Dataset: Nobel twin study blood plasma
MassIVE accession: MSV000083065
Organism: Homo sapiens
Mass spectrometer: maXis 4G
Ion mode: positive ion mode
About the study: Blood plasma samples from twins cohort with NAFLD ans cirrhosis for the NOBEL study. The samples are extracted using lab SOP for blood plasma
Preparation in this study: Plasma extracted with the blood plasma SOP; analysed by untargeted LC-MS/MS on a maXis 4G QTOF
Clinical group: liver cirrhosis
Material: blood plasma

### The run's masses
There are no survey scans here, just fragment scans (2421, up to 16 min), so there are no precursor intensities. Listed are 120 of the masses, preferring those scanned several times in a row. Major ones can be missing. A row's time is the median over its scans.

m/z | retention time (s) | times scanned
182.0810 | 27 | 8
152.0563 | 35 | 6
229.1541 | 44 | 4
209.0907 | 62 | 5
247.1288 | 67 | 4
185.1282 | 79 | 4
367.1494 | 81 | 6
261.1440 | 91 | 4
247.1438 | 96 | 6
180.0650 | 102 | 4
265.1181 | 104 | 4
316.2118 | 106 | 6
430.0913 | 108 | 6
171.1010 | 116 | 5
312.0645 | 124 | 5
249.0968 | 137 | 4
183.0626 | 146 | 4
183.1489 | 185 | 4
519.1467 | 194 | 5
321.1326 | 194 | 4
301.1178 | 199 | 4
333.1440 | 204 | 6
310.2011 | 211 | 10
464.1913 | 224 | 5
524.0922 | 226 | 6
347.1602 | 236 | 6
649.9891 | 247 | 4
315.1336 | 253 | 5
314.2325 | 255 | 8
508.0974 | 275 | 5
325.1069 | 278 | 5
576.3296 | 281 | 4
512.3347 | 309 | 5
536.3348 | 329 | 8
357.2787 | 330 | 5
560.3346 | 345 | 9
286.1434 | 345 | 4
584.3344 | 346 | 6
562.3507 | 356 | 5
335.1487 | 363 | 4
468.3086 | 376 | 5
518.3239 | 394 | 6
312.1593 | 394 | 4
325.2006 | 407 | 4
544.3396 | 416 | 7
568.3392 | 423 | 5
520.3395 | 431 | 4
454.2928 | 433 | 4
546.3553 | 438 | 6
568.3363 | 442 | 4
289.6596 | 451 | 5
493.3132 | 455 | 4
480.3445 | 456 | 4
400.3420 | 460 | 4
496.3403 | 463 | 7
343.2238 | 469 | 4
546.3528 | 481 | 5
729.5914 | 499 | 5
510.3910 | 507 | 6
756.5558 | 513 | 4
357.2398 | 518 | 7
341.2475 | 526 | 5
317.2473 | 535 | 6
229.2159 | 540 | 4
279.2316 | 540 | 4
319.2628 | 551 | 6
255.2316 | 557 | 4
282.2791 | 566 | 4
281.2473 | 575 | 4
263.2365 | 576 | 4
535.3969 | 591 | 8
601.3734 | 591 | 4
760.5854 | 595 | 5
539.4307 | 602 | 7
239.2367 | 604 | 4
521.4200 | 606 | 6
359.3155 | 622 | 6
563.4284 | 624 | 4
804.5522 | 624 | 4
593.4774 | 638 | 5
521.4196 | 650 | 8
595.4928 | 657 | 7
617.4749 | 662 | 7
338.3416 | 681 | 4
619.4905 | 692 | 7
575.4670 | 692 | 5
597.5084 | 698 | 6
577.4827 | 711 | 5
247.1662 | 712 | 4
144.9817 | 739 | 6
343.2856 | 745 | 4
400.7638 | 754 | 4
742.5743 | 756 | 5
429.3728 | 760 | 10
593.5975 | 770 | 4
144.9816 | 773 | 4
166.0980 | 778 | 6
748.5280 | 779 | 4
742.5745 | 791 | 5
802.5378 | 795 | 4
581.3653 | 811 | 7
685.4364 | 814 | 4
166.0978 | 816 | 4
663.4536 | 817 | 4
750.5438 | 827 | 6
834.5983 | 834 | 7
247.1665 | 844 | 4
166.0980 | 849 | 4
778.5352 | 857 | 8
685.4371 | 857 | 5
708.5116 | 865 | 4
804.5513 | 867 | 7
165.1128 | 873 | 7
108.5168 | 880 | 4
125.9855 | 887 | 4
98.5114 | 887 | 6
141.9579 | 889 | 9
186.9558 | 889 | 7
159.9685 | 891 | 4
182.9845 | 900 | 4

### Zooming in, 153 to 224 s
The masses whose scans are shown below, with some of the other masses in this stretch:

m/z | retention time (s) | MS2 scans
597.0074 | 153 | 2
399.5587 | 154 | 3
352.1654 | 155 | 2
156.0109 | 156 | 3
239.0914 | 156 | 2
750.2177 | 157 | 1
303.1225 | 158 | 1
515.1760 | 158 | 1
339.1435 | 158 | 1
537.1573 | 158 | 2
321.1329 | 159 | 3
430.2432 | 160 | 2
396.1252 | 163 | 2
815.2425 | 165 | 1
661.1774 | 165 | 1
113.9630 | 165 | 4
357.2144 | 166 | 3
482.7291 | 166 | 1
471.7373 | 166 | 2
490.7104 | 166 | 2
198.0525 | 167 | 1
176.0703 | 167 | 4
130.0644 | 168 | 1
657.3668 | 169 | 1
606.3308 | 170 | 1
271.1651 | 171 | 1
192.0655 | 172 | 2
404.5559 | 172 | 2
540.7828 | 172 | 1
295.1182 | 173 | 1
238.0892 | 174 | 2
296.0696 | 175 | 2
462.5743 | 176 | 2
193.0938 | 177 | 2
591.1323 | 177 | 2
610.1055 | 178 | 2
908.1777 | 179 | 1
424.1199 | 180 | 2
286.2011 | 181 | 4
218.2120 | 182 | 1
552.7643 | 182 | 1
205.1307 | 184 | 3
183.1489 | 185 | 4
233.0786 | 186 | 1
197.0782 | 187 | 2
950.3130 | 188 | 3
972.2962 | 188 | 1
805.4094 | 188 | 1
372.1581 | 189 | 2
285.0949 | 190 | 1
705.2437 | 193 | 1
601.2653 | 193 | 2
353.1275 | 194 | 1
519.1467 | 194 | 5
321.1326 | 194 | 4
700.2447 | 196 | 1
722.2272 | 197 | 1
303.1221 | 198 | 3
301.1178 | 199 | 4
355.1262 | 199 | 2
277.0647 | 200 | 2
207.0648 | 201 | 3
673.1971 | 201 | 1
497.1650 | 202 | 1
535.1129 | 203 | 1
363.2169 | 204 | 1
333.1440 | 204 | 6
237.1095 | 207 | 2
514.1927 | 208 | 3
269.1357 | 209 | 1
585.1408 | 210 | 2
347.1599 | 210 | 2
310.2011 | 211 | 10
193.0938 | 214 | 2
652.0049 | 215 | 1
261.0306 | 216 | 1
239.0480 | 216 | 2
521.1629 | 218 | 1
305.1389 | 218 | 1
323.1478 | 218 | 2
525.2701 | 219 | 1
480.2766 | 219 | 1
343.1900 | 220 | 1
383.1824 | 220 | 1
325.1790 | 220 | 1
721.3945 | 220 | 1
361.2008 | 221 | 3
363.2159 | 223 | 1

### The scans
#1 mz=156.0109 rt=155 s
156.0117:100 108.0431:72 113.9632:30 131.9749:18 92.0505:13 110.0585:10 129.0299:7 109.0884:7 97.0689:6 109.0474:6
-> [M+H-H2O]+ of C6H7NO3S; best candidate, uncertain: Sulfanilic acid, Nc1ccc(S(=O)(=O)O)cc1. (p = 0.68).
Peaks:
- 156.0117 C6H6NO2S+ (precursor)
- 113.9632 C3NO2S+ loss of C3H6
- 108.0431 C6H6NO+ loss of OS
Candidates for C6H7NO3S [M+H-H2O]+, with the chance of each:
- Sulfanilic acid, Nc1ccc(S(=O)(=O)O)cc1, p=0.68
- Aniline-2-sulfonic acid, Nc1ccccc1S(=O)(=O)O, p=0.03
- not listed, p=0.29

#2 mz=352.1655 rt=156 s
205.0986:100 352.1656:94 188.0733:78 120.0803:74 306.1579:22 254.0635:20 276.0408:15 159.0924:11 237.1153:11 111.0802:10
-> Composition C20H22N3O3+; not identified further.

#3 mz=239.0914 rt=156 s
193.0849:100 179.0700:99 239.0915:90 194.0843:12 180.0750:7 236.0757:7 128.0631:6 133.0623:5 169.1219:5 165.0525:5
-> Likely formula C12H14O5 ([M+H]+, ion C12H15O5+). This scan alone may not settle the call. (p = 0.90).
Peaks:
- 239.0915 C12H15O5+ (precursor)
- 193.0849 C11H13O3+ loss of CH2O2
- 179.0700 C10H11O3+ loss of C2H4O2
Candidates for C12H14O5 [M+H]+, with the chance of each:
- 3-carboxy-4-methyl-5-propylene-2-furanpropanoic acid, CC=Cc1oc(CCC(=O)O)c(C(=O)O)c1C, p=0.19
- 3,4-dimethyl-5-carboxyethyl-2-furanacrylic acid, Cc1c(C=CC(=O)O)oc(CCC(=O)O)c1C, p=0.04
- not listed, p=0.77

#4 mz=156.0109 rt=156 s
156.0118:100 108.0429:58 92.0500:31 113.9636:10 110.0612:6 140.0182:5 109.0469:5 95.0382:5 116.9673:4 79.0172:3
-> Composition C6H6NO2S+; not identified further. This scan alone may not settle the call.

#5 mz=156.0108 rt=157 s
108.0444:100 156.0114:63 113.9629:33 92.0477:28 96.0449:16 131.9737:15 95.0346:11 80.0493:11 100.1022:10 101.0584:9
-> [M+H-H2O]+ of C6H7NO3S; best candidate, uncertain: Sulfanilic acid, Nc1ccc(S(=O)(=O)O)cc1. This scan alone may not settle the call. (p = 0.67).
Peaks:
- 156.0114 C6H6NO2S+ (precursor)
- 108.0444 C6H6NO+ loss of OS
- 96.0449 C5H6NO+ loss of COS
- 80.0493 C5H6N+ loss of CO2S
Candidates for C6H7NO3S [M+H-H2O]+, with the chance of each:
- Sulfanilic acid, Nc1ccc(S(=O)(=O)O)cc1, p=0.67
- Aniline-2-sulfonic acid, Nc1ccccc1S(=O)(=O)O, p=0.03
- not listed, p=0.30

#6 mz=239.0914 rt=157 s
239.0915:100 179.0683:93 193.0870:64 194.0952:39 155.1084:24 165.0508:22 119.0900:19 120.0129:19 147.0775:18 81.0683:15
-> Tentative composition C12H15O5+. Much of the strong signal is not assigned to this ion.

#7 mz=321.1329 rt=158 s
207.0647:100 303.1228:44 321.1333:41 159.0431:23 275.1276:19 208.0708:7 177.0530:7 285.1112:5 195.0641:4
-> Putatively mycophenolic acid (C17H20O6, [M+H]+): COc1c(C)c2c(c(O)c1CC=C(C)CCC(=O)O)C(=O)OC2.
Peaks:
- 321.1333 C17H21O6+ (precursor)
- 285.1112 C17H17O4+ loss of 2 H2O
- 275.1276 C16H19O4+ loss of CH2O2
- 207.0647 C11H11O4+
- 195.0641 C10H11O4+
- 177.0530 C10H9O3+
- 159.0431 C10H7O2+

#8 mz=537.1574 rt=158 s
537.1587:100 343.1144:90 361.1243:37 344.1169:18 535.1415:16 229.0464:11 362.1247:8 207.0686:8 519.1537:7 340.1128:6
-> Composition C23H30NaO13+; not identified further. (p = 0.98).
Peaks:
- 537.1587 C23H30NaO13+ (precursor)
- 361.1243 C17H22NaO7+
- 343.1144 C17H20NaO6+
- 229.0464 C11H10NaO4+

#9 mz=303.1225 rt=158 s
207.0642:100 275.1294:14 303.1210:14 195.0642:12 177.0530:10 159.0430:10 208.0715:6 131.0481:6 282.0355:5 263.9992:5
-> Appears at about the same time as scan 7, and together they fit one molecule, C17H20O6, as [M+H]+ there and [M+H-H2O]+ here. The ion is then C17H19O5+.
Peaks:
- 303.1210 C17H19O5+ (precursor)
- 207.0642 C11H11O4+ loss of C6H8O
- 195.0642 C10H11O4+
- 177.0530 C10H9O3+
- 159.0430 C10H7O2+
- 131.0481 C9H7O+

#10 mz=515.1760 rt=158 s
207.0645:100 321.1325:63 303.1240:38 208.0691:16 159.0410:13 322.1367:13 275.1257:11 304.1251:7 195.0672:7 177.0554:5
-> Tentative composition C23H31O13+. Another ion of the same compound would help confirm this. (p = 0.89).
Peaks:
- 321.1325 C17H21O6+
- 275.1257 C16H19O4+
- 207.0645 C11H11O4+

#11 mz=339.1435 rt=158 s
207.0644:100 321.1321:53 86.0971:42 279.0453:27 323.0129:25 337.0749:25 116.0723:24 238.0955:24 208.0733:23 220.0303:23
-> Mass differences fit H2O to 321.1321.

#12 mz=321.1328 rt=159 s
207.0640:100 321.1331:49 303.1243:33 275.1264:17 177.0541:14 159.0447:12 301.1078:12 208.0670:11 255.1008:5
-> [M+H]+ of C17H20O6; probably mycophenolic acid, COc1c(C)c2c(c(O)c1CC=C(C)CCC(=O)O)C(=O)OC2 or a near isomer. This scan alone may not settle the call. (p = 0.82).
Peaks:
- 321.1331 C17H21O6+ (precursor)
- 275.1264 C16H19O4+ loss of CH2O2
- 255.1008 C16H15O3+
- 207.0640 C11H11O4+
- 177.0541 C10H9O3+
Candidates for C17H20O6 [M+H]+, with the chance of each:
- mycophenolic acid, COc1c(C)c2c(c(O)c1CC=C(C)CCC(=O)O)C(=O)OC2, p=0.24
- COc1c(C)c2c(c(O)c1CCC(C)=CCC(=O)O)C(=O)OC2, p=0.12
- COc1c(C)c2c(c(O)c1CCC1(C)CCC(=O)O1)C(=O)OC2, p=0.10
- COc1c(C)c2c(c(O)c1CCC=CCCC(=O)O)C(=O)OC2, p=0.09
- COc1c(C)c2c(c(O)c1CC=C(C)CCC(=O)O)CC(=O)O2, p=0.09
- not listed, p=0.36

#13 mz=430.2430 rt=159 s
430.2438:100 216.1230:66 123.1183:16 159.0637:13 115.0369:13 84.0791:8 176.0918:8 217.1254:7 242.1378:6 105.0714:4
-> [M+H]+ of C21H35NO8; best candidate, uncertain: COC(=O)CCC(=O)OCCN1C(C)(C)CC(OC(=O)CCC(=O)OC)CC1(C)C. (p = 0.63). Likely class: Carboxylic acids and derivatives. This scan alone may not settle the call.
Peaks:
- 430.2438 C21H36NO8+ (precursor)
- 242.1378 C12H20NO4+
- 216.1230 C10H18NO4+
- 176.0918 C7H14NO4+
- 159.0637 C7H11O4+
Candidates for C21H35NO8 [M+H]+, with the chance of each:
- COC(=O)CCC(=O)OCCN1C(C)(C)CC(OC(=O)CCC(=O)OC)CC1(C)C, p=0.63
- not listed, p=0.37

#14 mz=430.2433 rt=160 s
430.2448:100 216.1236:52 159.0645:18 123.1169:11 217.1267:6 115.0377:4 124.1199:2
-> Low-mass fragments fit 159.0645 C7H11O4+, 123.1169 C9H15+.

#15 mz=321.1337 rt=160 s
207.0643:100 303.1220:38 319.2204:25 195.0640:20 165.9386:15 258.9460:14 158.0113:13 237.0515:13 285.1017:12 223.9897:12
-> [M+H]+ of C17H20O6; best candidate, uncertain: mycophenolic acid, COc1c(C)c2c(c(O)c1CC=C(C)CCC(=O)O)C(=O)OC2.

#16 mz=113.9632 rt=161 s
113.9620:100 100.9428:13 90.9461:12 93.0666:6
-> Likely iron adduct ion: FeC2H4NO+. This scan alone may not settle the call. (p = 0.94)

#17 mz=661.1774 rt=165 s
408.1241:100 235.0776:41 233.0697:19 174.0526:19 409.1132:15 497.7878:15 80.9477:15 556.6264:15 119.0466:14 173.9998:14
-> Tentative composition C32H29N4O12+. Another ion of the same compound would help confirm this.

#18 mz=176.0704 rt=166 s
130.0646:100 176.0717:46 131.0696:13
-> Likely formula C10H9NO2 ([M+H]+, ion C10H10NO2+). (p = 0.79).
Peaks:
- 176.0717 C10H10NO2+ (precursor)
- 130.0646 C9H8N+ loss of CH2O2

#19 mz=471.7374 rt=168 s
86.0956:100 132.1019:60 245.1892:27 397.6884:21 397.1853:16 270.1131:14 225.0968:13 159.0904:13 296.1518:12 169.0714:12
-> Low-mass fragments fit 169.0714 C6H9N4O2+, 159.0904 C10H11N2+, 132.1019 C6H14NO2+, 86.0956 C5H12N+.

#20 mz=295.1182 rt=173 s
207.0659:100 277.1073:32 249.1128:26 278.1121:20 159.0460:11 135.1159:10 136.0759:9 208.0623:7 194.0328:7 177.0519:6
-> Mass differences fit H2O to 277.1073, CH2O2 to 249.1128. Low-mass fragments fit 135.1159 C10H15+. Tentative formulas, best first: C16H15N4O2+, score 0.39.

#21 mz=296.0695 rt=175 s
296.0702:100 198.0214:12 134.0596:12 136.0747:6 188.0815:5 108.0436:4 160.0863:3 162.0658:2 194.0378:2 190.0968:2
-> [M+H]+, C12H13N3O4S, CC(=O)Nc1ccc(S(=O)(=O)Nc2cc(C)on2)cc1, Acetyl-sulfamethoxazole [level 2].
Peaks:
- 296.0702 C12H14N3O4S+ (precursor)
- 198.0214 C8H8NO3S+ loss of C4H6N2O
- 194.0378 C8H8N3OS+
- 190.0968 C10H12N3O+
- 188.0815 C10H10N3O+
- 162.0658 C8H8N3O+
- 160.0863 C9H10N3+
- 136.0747 C8H10NO+
- 134.0596 C8H8NO+
- 108.0436 C6H6NO+

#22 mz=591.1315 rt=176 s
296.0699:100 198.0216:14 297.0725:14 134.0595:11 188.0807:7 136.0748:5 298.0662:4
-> Appears at about the same time as scan 21, and together they fit one molecule, C12H13N3O4S, as [M+H]+ there and [2M+H]+ here. [2M+H]+ of C12H13N3O4S; best candidate, uncertain: Acetyl-sulfamethoxazole, CC(=O)Nc1ccc(S(=O)(=O)Nc2cc(C)on2)cc1. Another ion of the same compound would help confirm this. (p = 0.62).
Peaks:
- 198.0216 C8H8NO3S+
- 188.0807 C10H10N3O+
- 136.0748 C8H10NO+
- 134.0595 C8H8NO+

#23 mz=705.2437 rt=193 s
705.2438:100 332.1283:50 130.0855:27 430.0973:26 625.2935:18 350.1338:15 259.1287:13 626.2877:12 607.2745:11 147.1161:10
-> Low-mass fragments fit 147.1161 C11H15+, 130.0855 C6H12NO2+.

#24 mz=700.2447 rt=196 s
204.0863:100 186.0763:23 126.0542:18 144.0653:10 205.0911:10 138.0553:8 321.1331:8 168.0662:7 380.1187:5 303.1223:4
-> Composition C31H42NO17+; not identified further. (p = 0.94).
Peaks:
- 321.1331 C17H21O6+
- 303.1223 C17H19O5+
- 204.0863 C8H14NO5+
- 186.0763 C8H12NO4+
- 144.0653 C6H10NO3+
- 138.0553 C7H8NO2+
- 126.0542 C6H8NO2+

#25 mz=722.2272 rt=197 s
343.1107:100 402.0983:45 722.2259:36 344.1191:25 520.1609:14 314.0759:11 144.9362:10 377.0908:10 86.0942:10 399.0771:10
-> Composition C31H41NNaO17+; not identified further. (p = 0.91). Likely class: Organooxygen compounds. Another ion of the same compound would help confirm this.
Peaks:
- 722.2259 C31H41NNaO17+ (precursor)
- 520.1609 C19H31NNaO14+
- 402.0983 C14H21NNaO11+
- 344.1191 C26H16O+•
- 343.1107 C26H15O+

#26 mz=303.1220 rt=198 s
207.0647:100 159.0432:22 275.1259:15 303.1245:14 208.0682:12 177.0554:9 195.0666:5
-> mycophenolic acid, COc1c(C)c2c(c(O)c1CC=C(C)CCC(=O)O)C(=O)OC2 or a close isomer (C17H20O6, [M+H-H2O]+). (p = 0.91). Likely class: Isocoumarans.
Peaks:
- 303.1245 C17H19O5+ (precursor)
- 275.1259 C16H19O4+ loss of CO
- 207.0647 C11H11O4+ loss of C6H8O
- 159.0432 C10H7O2+
Candidates for C17H20O6 [M+H-H2O]+, with the chance of each:
- mycophenolic acid, COc1c(C)c2c(c(O)c1CC=C(C)CCC(=O)O)C(=O)OC2, p=0.43
- COc1c(C)c2c(c(O)c1CC=C(C)CCC(=O)O)CC(=O)O2, p=0.03
- not listed, p=0.54

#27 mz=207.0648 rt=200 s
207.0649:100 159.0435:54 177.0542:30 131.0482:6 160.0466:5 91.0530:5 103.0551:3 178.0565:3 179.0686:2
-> Composition C11H11O4+; not identified further. Possibly formed in the source. (p = 1.00).
Peaks:
- 207.0649 C11H11O4+ (precursor)
- 179.0686 C10H11O3+ loss of CO
- 177.0542 C10H9O3+ loss of CH2O
- 159.0435 C10H7O2+ loss of CH4O2
- 131.0482 C9H7O+ loss of C2H4O3
- 91.0530 C7H7+

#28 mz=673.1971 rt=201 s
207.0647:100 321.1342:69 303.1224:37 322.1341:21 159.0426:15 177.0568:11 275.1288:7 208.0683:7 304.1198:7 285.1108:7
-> No confident match or formula.

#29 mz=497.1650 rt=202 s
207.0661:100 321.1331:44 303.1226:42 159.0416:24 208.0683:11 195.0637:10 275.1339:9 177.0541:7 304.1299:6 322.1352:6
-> Tentative composition C23H29O12+. Another ion of the same compound would help confirm this.

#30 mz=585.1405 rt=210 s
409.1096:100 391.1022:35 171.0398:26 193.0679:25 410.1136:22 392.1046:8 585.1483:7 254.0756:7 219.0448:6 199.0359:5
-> Tentative composition C23H30NaO16+. (p = 0.56).
Peaks:
- 409.1096 C17H22NaO10+
- 391.1022 C19H19O9+
- 199.0359 C10H8NaO3+

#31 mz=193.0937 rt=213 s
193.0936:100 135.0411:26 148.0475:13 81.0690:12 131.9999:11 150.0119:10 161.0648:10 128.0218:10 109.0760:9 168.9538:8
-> Low-mass fragments fit 109.0760 C6H9N2+, 81.0690 C6H9+.

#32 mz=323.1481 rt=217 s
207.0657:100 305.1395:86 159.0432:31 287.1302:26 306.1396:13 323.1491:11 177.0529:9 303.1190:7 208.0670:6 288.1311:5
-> Likely formula C17H22O6 ([M+H]+, ion C17H23O6+).

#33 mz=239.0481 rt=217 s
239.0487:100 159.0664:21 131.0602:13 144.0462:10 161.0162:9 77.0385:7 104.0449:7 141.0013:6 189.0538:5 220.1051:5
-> Low-mass fragments fit 131.0602 C8H7N2+, 77.0385 C6H5+.

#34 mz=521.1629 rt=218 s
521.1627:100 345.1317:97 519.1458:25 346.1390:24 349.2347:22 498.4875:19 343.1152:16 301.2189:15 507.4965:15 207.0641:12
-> Composition C23H30NaO12+; not identified further. (p = 0.91).
Peaks:
- 521.1627 C23H30NaO12+ (precursor)
- 346.1390 C19H22O6+•
- 345.1317 C19H21O6+
- 343.1152 C19H19O6+
- 207.0641 C11H11O4+

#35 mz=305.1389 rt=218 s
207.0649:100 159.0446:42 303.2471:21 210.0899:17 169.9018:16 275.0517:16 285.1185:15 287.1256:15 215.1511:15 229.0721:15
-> Likely formula C17H20O5 ([M+H]+, ion C17H21O5+).

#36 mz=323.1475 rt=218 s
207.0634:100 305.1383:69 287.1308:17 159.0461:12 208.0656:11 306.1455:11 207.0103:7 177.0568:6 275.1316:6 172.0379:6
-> Tentative composition C17H23O6+. (p = 0.67).
Peaks:
- 306.1455 C17H22O5+•
- 207.0634 C11H11O4+

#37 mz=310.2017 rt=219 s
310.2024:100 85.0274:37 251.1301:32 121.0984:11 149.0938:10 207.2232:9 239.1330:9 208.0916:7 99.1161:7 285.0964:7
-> Low-mass fragments fit 99.1161 C7H15+, 85.0274 C4H5O2+.

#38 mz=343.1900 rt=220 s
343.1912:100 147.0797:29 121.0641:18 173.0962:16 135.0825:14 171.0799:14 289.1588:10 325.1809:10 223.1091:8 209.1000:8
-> Low-mass fragments fit 121.0641 C8H9O+.

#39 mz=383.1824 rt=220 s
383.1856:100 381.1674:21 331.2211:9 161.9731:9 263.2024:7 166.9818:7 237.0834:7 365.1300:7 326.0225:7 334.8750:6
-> No annotation.

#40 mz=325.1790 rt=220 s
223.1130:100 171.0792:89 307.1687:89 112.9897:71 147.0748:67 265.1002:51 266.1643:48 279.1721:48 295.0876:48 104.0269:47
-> Mass differences fit H2O to 307.1687, CH2O2 to 279.1721.

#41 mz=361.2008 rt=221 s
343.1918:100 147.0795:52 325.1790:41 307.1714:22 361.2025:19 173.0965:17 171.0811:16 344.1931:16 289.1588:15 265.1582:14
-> Composition C21H29O5+; not identified further. This scan alone may not settle the call.

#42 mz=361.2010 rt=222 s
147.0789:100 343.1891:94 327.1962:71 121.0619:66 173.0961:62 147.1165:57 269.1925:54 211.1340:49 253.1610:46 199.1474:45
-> Composition C21H29O5+; not identified further.

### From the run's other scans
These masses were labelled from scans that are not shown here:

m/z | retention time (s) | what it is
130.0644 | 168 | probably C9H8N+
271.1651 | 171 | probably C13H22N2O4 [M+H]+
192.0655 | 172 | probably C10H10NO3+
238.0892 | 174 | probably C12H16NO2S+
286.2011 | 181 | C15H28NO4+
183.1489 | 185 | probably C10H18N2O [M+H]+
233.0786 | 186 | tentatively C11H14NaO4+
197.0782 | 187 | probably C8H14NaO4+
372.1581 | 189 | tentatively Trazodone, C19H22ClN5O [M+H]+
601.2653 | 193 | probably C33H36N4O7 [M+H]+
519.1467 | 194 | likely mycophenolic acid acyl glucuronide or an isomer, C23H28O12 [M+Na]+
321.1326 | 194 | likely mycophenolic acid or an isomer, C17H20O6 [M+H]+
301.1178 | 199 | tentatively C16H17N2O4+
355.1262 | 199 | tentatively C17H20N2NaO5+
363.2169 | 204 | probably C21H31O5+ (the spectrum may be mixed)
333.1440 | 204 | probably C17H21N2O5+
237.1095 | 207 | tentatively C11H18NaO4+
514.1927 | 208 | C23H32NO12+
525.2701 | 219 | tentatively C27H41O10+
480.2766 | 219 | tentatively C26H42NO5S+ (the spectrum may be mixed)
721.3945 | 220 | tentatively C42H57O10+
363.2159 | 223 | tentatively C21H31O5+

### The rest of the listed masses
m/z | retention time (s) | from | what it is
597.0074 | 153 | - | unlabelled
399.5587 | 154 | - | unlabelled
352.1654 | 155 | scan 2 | probably C20H22N3O3+
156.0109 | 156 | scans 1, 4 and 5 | tentatively Sulfanilic acid, C6H7NO3S [M+H-H2O]+, usually a lab contaminant
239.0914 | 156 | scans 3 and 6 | probably C12H14O5 [M+H]+
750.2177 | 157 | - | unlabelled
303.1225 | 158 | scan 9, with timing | probably [M+H-H2O]+ of the molecule that gives 321.1329 (putatively mycophenolic acid)
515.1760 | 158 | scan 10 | tentatively C23H31O13+
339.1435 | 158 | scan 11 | unlabelled
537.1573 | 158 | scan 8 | C23H30NaO13+
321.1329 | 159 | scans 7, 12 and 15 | putatively mycophenolic acid, C17H20O6 [M+H]+
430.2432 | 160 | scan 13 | tentatively COC(=O)CCC(=O)OCCN1C(C)(C)CC(OC(=O)CCC(=O)OC)CC1(C)C, C21H35NO8 [M+H]+, usually a lab contaminant
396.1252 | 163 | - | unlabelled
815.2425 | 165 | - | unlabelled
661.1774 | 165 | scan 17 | tentatively C32H29N4O12+
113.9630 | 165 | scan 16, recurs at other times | probably an iron adduct ion (perhaps background, or a peak's tail)
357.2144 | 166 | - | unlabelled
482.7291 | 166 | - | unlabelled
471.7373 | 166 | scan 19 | unlabelled
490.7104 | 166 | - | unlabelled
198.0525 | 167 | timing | probably [M+Na]+ of the molecule that gives 176.0703 (C10H9NO2)
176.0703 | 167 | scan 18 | probably C10H9NO2 [M+H]+
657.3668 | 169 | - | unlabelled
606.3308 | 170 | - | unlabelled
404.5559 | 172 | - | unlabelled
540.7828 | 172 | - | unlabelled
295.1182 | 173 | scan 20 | unlabelled
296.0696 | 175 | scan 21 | putatively Acetyl-sulfamethoxazole, C12H13N3O4S [M+H]+
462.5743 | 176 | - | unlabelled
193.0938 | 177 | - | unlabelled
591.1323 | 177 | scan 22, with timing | probably [2M+H]+ of the molecule that gives 296.0696 (putatively Acetyl-sulfamethoxazole)
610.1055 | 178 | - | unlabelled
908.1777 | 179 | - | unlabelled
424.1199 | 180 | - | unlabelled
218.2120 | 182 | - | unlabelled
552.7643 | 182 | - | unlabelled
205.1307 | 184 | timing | probably [M+Na]+ of the molecule that gives 183.1489 (C10H18N2O)
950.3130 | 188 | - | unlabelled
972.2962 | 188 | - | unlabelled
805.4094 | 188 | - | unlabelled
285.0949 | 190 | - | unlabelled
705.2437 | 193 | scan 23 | unlabelled
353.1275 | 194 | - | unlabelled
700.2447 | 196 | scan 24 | C31H42NO17+
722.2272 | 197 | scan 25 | probably C31H41NNaO17+
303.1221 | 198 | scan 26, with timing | probably [M+H-H2O]+ of the molecule that gives 321.1326 (likely mycophenolic acid or an isomer)
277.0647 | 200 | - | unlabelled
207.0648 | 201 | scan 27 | C11H11O4+
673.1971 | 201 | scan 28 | unlabelled
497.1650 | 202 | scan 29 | tentatively C23H29O12+
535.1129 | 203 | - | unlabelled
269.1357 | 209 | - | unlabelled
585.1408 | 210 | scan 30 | tentatively C23H30NaO16+
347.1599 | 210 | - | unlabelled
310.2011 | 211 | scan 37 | unlabelled
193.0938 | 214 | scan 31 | unlabelled
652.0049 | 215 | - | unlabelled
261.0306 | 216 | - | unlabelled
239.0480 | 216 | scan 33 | unlabelled
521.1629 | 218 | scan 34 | C23H30NaO12+
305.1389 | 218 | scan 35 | probably C17H20O5 [M+H]+
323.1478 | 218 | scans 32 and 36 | probably C17H22O6 [M+H]+
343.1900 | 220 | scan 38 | unlabelled
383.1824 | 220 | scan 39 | unlabelled
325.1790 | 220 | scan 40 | unlabelled
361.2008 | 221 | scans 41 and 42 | probably C21H29O5+

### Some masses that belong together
- At 159 s, 2 masses probably come from one molecule, putatively mycophenolic acid (C17H20O6): 321.1329 [M+H]+ and 303.1225 [M+H-H2O]+.
- At 167 s, 2 masses probably come from one molecule, C10H9NO2: 176.0703 [M+H]+ and 198.0525 [M+Na]+.
- At 175 s, 2 masses probably come from one molecule, putatively Acetyl-sulfamethoxazole (C12H13N3O4S): 296.0696 [M+H]+ and 591.1323 [2M+H]+.
- At 185 s, 2 masses probably come from one molecule, C10H18N2O: 183.1489 [M+H]+ and 205.1307 [M+Na]+.
- At 194 s, 2 masses probably come from one molecule, likely mycophenolic acid or an isomer (C17H20O6): 321.1326 [M+H]+ and 303.1221 [M+H-H2O]+.